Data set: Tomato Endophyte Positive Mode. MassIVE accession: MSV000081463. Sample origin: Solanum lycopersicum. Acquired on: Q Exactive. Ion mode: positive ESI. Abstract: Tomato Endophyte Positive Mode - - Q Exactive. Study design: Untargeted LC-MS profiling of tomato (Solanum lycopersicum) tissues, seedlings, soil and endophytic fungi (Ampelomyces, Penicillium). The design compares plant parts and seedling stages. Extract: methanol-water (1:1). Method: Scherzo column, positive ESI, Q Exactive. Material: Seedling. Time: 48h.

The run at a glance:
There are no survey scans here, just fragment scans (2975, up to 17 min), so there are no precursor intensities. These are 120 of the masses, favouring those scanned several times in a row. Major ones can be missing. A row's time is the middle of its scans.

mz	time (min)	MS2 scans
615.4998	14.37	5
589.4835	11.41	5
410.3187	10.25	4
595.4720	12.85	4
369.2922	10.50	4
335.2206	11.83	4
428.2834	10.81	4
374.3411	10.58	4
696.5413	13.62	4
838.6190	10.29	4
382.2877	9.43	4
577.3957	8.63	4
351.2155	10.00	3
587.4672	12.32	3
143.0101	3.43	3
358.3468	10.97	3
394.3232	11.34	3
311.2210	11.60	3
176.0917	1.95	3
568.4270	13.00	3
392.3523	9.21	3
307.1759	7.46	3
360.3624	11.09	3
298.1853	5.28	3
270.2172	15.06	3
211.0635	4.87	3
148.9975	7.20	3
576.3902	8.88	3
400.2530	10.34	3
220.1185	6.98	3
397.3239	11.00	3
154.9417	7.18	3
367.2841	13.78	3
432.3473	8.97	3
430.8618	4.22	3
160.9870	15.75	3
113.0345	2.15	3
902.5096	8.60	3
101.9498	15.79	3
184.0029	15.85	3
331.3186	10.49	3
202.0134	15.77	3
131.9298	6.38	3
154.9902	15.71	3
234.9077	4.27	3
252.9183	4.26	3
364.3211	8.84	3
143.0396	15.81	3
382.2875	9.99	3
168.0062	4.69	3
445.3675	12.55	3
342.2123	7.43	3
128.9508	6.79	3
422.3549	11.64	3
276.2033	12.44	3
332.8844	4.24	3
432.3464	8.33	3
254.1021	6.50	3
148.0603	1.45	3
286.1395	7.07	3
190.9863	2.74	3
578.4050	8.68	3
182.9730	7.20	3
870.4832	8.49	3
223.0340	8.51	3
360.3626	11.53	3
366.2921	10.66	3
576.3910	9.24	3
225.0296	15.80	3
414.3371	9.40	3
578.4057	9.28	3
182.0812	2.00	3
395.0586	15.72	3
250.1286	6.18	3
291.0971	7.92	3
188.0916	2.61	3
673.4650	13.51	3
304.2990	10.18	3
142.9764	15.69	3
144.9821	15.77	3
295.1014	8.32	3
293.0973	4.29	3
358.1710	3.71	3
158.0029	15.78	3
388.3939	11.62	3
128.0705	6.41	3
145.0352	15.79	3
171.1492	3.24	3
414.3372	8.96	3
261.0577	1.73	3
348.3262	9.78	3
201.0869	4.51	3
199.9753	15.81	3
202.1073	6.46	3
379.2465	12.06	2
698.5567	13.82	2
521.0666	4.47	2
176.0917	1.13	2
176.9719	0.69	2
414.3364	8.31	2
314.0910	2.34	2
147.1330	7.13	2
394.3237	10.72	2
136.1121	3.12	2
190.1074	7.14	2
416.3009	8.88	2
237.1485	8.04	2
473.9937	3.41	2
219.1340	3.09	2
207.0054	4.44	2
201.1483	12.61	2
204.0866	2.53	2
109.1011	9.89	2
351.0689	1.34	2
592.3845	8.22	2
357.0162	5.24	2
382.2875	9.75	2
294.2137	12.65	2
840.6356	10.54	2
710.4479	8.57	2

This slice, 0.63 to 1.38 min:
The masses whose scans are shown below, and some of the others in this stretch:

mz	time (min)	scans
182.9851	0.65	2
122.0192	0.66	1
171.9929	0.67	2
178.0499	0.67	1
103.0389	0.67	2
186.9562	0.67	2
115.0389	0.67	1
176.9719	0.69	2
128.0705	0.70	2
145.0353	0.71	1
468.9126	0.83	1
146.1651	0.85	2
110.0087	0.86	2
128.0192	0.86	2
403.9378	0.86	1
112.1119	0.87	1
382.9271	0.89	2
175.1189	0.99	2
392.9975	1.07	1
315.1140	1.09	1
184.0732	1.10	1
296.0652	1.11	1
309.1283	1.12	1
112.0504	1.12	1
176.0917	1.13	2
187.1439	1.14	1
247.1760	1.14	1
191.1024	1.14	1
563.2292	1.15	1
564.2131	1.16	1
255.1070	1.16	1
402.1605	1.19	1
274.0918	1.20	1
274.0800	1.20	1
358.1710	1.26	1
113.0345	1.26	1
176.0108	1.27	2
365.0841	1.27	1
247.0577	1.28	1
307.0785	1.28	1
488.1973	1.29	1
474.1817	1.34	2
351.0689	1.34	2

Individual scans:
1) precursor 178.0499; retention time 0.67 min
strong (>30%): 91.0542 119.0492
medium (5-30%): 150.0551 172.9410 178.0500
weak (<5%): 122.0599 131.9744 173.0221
Ion formula C9H8NO3+; adduct and structure open. Estimated probability 1.00.
Peak assignments: 91.0542: C7H7+ loss of C2HNO3 | 119.0492: C8H7O+ loss of CHNO2 | 150.0551: C8H8NO2+ loss of CO | 178.0500: precursor

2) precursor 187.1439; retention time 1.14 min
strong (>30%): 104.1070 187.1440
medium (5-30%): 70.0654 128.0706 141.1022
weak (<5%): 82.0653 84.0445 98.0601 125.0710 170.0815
C9H19N2O2+; most likely C9H18N2O2 as [M+H]+. No structure assigned. Estimated probability 0.71.
Peak assignments: 70.0654: C4H8N+ loss of C5H11NO2 | 104.1070: C5H14NO+ loss of C4H5NO | 128.0706: C6H10NO2+ loss of C3H9N | 141.1022: C7H13N2O+ loss of C2H6O | 187.1440: precursor

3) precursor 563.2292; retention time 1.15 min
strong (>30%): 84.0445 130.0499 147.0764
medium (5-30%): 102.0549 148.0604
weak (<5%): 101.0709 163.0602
C20H39N2O16+; most likely C10H19NO8 as [2M+H]+. No structure assigned. Another ion of the same compound would help confirm this. Estimated probability 0.76.
Peak assignments: 84.0445: C4H6NO+ | 101.0709: C4H9N2O+ | 102.0549: C4H8NO2+ | 130.0499: C5H8NO3+ | 147.0764: C5H11N2O3+ | 148.0604: C5H10NO4+

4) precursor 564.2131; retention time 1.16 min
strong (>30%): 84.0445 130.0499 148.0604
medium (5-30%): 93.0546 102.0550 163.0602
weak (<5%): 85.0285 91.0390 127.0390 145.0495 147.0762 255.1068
By mass alone: 130.0499 C5H8NO3+, 102.0550 C4H8NO2+, 93.0546 C3H9O3+, 84.0445 C4H6NO+. Often a marker: 84.0445 (glutamate or glutamine fragment); isomers are possible. No formula scored well. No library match.

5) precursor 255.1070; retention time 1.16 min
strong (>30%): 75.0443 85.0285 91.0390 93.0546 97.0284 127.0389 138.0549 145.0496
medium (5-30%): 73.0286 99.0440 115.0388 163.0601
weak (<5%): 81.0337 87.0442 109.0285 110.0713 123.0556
Tentatively OCC(O)COC1OC(CO)C(O)C(O)C1O or a related isomer (C9H18O8, [M+H]+). Estimated probability 0.52.
Peak assignments: 73.0286: C3H5O2+ loss of C6H14O6 | 75.0443: C3H7O2+ loss of C6H12O6 | 85.0285: C4H5O2+ | 91.0390: C3H7O3+ loss of C6H12O5 | 93.0546: C3H9O3+ loss of C6H10O5 | 97.0284: C5H5O2+ | 99.0440: C5H7O2+ | 115.0388: C5H7O3+ | 127.0389: C6H7O3+ | 145.0496: C6H9O4+ | 163.0601: C6H11O5+ loss of C3H8O3

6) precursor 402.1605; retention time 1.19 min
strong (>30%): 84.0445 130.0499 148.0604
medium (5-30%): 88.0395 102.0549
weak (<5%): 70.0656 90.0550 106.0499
By mass alone: 130.0499 C5H8NO3+, 102.0549 C4H8NO2+, 88.0395 C3H6NO2+, 84.0445 C4H6NO+. Often a marker: 84.0445 (glutamate or glutamine fragment); isomers are possible. No formula scored well. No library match.

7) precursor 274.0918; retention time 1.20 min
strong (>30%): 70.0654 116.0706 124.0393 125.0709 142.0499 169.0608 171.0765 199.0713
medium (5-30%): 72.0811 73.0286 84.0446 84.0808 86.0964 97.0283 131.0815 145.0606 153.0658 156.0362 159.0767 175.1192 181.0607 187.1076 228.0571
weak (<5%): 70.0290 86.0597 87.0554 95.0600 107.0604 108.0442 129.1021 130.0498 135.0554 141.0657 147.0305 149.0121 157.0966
Ion formula probably C11H16NO7+.

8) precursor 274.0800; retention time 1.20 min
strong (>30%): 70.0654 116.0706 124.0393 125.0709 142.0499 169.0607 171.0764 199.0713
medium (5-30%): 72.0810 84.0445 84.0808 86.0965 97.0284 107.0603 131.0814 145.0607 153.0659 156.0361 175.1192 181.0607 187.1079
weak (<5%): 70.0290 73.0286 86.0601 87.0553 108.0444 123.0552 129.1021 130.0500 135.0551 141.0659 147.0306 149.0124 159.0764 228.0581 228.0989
By mass alone: 171.0764 C7H11N2O3+, 169.0607 C7H9N2O3+, 153.0659 C7H9N2O2+, 145.0607 C5H9N2O3+, 142.0499 C6H8NO3+, 131.0814 C5H11N2O2+, 125.0709 C6H9N2O+, 124.0393 C6H6NO2+, 116.0706 C5H10NO2+, 107.0603 C6H7N2+, 97.0284 C5H5O2+, 84.0808 C5H10N+, 84.0445 C4H6NO+, 72.0810 C4H10N+, 70.0654 C4H8N+. Often a marker: 84.0808 (lysine or pipecolate immonium), 70.0654 (proline immonium); isomers are possible. No formula scored well. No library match.

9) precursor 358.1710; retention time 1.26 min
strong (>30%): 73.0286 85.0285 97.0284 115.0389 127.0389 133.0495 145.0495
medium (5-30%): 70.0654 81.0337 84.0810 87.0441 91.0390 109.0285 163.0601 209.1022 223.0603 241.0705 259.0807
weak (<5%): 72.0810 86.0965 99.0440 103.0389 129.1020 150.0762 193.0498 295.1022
Tentatively Gaultherioside, CCOC1OC(COC2OCC(O)C(O)C2O)C(O)C(O)C1O or a related isomer (C13H24O10, [M+NH4]+). Estimated probability 0.52. Likely class: Organooxygen compounds.
Structure candidates for C13H24O10 [M+NH4]+, most likely first: Gaultherioside, CCOC1OC(COC2OCC(O)C(O)C2O)C(O)C(O)C1O, p=34% | CCOC1OCC(O)C(O)C1OC1OC(CO)C(O)C(O)C1O, p=4% | none of these, p=62%
Peak assignments: 73.0286: C3H5O2+ | 81.0337: C5H5O+ | 85.0285: C4H5O2+ | 87.0441: C4H7O2+ | 91.0390: C3H7O3+ | 97.0284: C5H5O2+ | 109.0285: C6H5O2+ | 115.0389: C5H7O3+ | 127.0389: C6H7O3+ | 133.0495: C5H9O4+ | 145.0495: C6H9O4+ | 150.0762: C5H12NO4+ | 163.0601: C6H11O5+ loss of C7H17NO5 | 209.1022: C8H17O6+ loss of C5H11NO4 | 241.0705: C11H13O6+ | 259.0807: C11H15O7+ | 295.1022: C11H19O9+

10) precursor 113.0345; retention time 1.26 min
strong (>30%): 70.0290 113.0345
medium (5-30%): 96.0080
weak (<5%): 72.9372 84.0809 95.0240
[M+H]+ of C4H4N2O2, probably Uracil, O=c1cc[nH]c(=O)[nH]1. Estimated probability 0.80. Likely class: Diazines.
Structure candidates for C4H4N2O2 [M+H]+, most likely first: Uracil, O=c1cc[nH]c(=O)[nH]1, p=80% | none of these, p=20%
Peak assignments: 70.0290: C3H4NO+ loss of HNCO | 95.0240: C4H3N2O+ loss of H2O | 96.0080: C4H2NO2+ loss of NH3 | 113.0345: precursor

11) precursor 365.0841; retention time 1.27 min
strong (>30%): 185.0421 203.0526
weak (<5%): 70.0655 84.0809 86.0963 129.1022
Tentatively Caffeic acid hexoside, O=C(C=Cc1ccc(O)c(O)c1)OC1OC(CO)C(O)C(O)C1O or a related isomer (C15H18O9, [M+Na]+). Estimated probability 0.56.
Structure candidates for C15H18O9 [M+Na]+, most likely first: Caffeic acid hexoside, O=C(C=Cc1ccc(O)c(O)c1)OC1OC(CO)C(O)C(O)C1O, p=7% | O=CC(OC(=O)C=Cc1ccc(O)c(O)c1)C(O)C(O)C(O)CO, p=4% | none of these, p=89%
Peak assignments: 185.0421: C6H10NaO5+ loss of C9H8O4 | 203.0526: C6H12NaO6+ loss of C9H6O3

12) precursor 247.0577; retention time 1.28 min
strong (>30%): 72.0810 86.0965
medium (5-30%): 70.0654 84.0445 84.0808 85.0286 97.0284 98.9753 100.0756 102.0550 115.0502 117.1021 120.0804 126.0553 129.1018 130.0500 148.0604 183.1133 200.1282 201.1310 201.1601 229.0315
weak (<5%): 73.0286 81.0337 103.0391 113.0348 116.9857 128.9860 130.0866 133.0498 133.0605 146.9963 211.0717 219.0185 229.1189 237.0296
By mass alone: 130.0500 C5H8NO3+, 126.0553 C6H8NO2+, 115.0502 C4H7N2O2+, 102.0550 C4H8NO2+, 100.0756 C5H10NO+, 97.0284 C5H5O2+, 86.0965 C5H12N+, 85.0286 C4H5O2+, 84.0808 C5H10N+, 84.0445 C4H6NO+, 72.0810 C4H10N+, 70.0654 C4H8N+. Often a marker: 86.0965 (leucine or isoleucine immonium), 84.0808 (lysine or pipecolate immonium), 84.0445 (glutamate or glutamine fragment); isomers are possible. No formula scored well. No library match.

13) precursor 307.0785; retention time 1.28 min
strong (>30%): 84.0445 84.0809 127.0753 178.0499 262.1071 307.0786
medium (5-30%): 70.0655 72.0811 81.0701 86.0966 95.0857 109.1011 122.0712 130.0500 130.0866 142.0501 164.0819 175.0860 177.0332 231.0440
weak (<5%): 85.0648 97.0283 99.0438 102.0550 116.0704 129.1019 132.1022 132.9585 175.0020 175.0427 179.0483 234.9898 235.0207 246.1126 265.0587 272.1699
By mass alone: 142.0501 C6H8NO3+, 130.0500 C5H8NO3+, 127.0753 C7H11O2+, 122.0712 C6H8N3+, 109.1011 C8H13+, 102.0550 C4H8NO2+, 95.0857 C7H11+, 86.0966 C5H12N+, 84.0809 C5H10N+, 84.0445 C4H6NO+, 81.0701 C6H9+, 72.0811 C4H10N+, 70.0655 C4H8N+. Often a marker: 86.0966 (leucine or isoleucine immonium), 84.0809 (lysine or pipecolate immonium), 84.0445 (glutamate or glutamine fragment); isomers are possible. No formula scored well. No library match.

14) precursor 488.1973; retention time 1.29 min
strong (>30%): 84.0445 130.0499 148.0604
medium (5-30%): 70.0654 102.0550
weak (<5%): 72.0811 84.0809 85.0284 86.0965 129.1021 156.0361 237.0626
Ion formula probably C18H34NO14+. Another ion of the same compound would help confirm this. Estimated probability 0.53.
Peak assignments: 70.0654: C4H8N+ | 84.0445: C4H6NO+ | 102.0550: C4H8NO2+ | 130.0499: C5H8NO3+ | 148.0604: C5H10NO4+

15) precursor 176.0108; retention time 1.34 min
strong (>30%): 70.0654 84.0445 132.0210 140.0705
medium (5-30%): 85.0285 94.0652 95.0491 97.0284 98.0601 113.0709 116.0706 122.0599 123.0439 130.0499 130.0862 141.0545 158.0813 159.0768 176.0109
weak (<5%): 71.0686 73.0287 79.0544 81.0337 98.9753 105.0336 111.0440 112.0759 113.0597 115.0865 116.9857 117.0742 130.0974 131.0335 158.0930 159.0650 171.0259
Losses from the precursor: CO2 to 132.0210. By mass alone: 97.0284 C5H5O2+, 95.0491 C6H7O+, 85.0285 C4H5O2+, 84.0445 C4H6NO+. Often a marker: 84.0445 (glutamate or glutamine fragment); isomers are possible. No formula scored well. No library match.

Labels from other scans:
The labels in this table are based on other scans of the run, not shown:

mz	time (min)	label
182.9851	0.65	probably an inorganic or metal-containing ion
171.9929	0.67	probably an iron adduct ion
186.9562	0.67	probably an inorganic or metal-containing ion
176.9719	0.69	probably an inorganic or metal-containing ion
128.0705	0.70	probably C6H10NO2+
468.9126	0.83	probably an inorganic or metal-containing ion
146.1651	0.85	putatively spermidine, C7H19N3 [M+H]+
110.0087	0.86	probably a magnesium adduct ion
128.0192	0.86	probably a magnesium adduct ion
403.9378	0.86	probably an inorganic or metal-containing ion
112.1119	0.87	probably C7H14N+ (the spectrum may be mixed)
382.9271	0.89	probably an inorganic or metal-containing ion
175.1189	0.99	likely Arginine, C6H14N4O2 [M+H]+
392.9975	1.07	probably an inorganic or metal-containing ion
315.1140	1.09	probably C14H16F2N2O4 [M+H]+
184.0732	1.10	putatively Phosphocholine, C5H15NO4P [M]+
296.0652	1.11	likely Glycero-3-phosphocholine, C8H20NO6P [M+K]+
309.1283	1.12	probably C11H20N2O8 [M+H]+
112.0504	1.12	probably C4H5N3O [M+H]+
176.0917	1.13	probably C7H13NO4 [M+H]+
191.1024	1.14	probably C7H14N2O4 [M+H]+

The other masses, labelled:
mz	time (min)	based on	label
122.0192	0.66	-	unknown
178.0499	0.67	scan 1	C9H8NO3+
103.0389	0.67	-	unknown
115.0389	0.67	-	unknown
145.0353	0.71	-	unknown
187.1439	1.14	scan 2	probably C9H18N2O2 [M+H]+
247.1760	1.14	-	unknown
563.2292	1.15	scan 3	probably C10H19NO8 [2M+H]+
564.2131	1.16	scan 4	unknown
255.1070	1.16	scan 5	tentatively OCC(O)COC1OC(CO)C(O)C(O)C1O or an isomer, C9H18O8 [M+H]+
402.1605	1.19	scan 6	unknown
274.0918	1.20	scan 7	tentatively C11H16NO7+
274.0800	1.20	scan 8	unknown
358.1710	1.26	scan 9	tentatively Gaultherioside or an isomer, C13H24O10 [M+NH4]+
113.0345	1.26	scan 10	likely Uracil, C4H4N2O2 [M+H]+
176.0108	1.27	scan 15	unknown
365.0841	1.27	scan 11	tentatively Caffeic acid hexoside or an isomer, C15H18O9 [M+Na]+
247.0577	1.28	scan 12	unknown
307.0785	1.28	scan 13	unknown
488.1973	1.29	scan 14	tentatively C18H34NO14+
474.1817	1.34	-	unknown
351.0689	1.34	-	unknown